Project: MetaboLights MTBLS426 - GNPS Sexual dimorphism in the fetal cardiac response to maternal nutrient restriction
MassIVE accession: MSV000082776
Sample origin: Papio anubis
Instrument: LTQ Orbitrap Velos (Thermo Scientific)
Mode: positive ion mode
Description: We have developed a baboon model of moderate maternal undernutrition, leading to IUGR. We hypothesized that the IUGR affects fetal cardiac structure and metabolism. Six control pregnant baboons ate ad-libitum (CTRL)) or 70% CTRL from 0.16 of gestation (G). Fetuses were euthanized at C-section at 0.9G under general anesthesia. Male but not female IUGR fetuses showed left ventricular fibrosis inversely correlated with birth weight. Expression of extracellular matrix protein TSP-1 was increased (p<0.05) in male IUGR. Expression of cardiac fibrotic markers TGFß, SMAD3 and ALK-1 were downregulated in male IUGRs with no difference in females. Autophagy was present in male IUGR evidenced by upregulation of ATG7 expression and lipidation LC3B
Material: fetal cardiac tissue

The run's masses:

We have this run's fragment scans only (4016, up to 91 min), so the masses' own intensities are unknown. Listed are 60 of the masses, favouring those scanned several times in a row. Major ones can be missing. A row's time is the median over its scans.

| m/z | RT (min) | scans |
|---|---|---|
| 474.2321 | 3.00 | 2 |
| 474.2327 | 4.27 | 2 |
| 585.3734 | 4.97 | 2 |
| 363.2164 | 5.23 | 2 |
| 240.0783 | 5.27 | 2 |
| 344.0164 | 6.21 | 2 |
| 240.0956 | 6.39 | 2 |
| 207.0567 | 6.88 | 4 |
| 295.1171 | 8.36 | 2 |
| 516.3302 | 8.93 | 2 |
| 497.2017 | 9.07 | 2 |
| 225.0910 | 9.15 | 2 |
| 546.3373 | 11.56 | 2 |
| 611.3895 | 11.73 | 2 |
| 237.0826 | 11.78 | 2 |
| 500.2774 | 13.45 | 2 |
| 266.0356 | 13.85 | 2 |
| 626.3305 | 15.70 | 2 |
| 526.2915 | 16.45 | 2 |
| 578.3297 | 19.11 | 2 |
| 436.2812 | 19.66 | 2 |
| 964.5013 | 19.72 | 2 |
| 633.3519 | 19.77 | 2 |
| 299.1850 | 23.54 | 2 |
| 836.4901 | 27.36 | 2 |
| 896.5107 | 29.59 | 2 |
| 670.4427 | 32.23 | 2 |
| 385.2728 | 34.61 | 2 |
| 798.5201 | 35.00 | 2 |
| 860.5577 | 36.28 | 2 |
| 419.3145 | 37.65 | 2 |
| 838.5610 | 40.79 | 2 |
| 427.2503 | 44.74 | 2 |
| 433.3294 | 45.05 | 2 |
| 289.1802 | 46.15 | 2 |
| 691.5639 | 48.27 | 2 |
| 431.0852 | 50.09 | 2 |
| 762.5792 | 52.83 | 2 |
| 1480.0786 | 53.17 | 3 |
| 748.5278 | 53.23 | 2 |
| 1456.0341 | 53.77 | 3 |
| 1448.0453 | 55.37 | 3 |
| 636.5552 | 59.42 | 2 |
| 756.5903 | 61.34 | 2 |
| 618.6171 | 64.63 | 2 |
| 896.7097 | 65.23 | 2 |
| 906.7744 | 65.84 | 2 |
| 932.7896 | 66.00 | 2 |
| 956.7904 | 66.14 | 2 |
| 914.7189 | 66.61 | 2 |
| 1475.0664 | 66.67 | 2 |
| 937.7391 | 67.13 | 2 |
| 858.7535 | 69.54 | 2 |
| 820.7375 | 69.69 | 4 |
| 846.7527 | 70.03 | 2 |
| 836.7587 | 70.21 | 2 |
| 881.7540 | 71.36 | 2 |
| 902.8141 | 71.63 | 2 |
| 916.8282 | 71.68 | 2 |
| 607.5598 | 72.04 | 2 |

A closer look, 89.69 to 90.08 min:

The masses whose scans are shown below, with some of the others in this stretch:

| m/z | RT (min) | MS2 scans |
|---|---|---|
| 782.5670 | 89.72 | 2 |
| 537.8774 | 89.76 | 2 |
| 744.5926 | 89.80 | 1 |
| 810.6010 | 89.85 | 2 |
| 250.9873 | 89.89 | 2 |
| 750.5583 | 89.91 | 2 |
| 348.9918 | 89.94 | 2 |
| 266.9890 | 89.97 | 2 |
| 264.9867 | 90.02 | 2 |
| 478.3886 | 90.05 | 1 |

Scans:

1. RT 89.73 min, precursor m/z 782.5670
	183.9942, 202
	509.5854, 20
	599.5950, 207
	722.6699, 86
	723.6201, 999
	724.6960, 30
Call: The ion is C42H82NNaO8P+. A better scan would help confirm this. Some main peaks are unassigned, so the spectrum may be mixed.

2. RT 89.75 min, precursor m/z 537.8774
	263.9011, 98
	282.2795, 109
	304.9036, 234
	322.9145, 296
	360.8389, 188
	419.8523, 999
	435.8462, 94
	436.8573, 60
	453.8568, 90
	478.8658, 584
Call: Likely inorganic or metal-containing ion. Estimated probability 0.80.

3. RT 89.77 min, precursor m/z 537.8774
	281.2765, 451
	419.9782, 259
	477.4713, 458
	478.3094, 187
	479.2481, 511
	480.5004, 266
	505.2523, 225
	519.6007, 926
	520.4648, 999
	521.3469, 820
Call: Likely inorganic or metal-containing ion. A better scan would help confirm this. Estimated probability 0.78.

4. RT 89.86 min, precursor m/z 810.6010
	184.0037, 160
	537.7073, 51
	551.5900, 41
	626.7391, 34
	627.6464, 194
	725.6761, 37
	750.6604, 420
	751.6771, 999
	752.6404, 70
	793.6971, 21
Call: Ion formula probably C46H85NO8P+. A better scan would help confirm this. Some main peaks are unassigned, so the spectrum may be mixed.

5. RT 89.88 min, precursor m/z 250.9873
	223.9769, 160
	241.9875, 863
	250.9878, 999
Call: Likely inorganic or metal-containing ion. A better scan would help confirm this. Estimated probability 0.78.

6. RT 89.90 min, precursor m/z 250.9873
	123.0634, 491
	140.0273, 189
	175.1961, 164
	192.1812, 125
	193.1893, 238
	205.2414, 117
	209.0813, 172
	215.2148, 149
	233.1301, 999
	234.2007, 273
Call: Likely inorganic or metal-containing ion. A better scan would help confirm this. Estimated probability 0.78.

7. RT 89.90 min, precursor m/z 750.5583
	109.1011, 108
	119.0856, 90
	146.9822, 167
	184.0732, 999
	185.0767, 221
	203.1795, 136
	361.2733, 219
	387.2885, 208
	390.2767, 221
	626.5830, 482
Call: Fragments with one fitting formula: 119.0856 C9H11+, 109.1011 C8H13+.

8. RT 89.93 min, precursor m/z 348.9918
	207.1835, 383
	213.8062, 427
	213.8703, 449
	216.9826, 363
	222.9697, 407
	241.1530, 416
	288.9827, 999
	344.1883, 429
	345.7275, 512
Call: Likely inorganic or metal-containing ion. Estimated probability 0.65.

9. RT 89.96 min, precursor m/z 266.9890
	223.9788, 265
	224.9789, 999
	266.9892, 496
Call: Likely inorganic or metal-containing ion. Estimated probability 0.80.

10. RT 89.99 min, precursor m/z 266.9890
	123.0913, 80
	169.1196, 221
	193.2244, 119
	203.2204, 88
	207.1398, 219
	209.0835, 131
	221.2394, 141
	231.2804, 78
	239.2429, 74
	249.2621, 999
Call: Likely inorganic or metal-containing ion. A better scan would help confirm this. Estimated probability 0.78.

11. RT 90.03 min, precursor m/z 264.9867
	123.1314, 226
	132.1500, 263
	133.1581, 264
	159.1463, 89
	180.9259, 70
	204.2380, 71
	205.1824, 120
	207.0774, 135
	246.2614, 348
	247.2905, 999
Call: No annotation.

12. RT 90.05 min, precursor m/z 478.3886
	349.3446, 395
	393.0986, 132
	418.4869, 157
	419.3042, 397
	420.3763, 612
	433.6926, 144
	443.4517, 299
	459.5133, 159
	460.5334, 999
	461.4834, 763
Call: Ion formula probably C29H52NO4+. Some main peaks are unassigned, so the spectrum may be mixed.

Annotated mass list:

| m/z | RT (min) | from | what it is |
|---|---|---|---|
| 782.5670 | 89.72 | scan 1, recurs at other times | probably C42H82NNaO8P+ (the spectrum may be mixed) (perhaps background, or a peak's tail) |
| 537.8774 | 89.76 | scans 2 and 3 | probably an inorganic or metal-containing ion |
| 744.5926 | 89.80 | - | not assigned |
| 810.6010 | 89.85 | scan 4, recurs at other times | tentatively C46H85NO8P+ (the spectrum may be mixed) (perhaps background, or a peak's tail) |
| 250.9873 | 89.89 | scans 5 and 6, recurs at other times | probably an inorganic or metal-containing ion (perhaps background, or a peak's tail) |
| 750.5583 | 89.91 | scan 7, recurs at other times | not assigned (perhaps background, or a peak's tail) |
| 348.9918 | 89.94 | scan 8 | probably an inorganic or metal-containing ion |
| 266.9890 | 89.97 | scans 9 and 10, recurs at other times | probably an inorganic or metal-containing ion (perhaps background, or a peak's tail) |
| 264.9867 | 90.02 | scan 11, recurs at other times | not assigned (perhaps background, or a peak's tail) |
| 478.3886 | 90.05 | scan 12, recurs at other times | tentatively C29H52NO4+ (the spectrum may be mixed) (perhaps background, or a peak's tail) |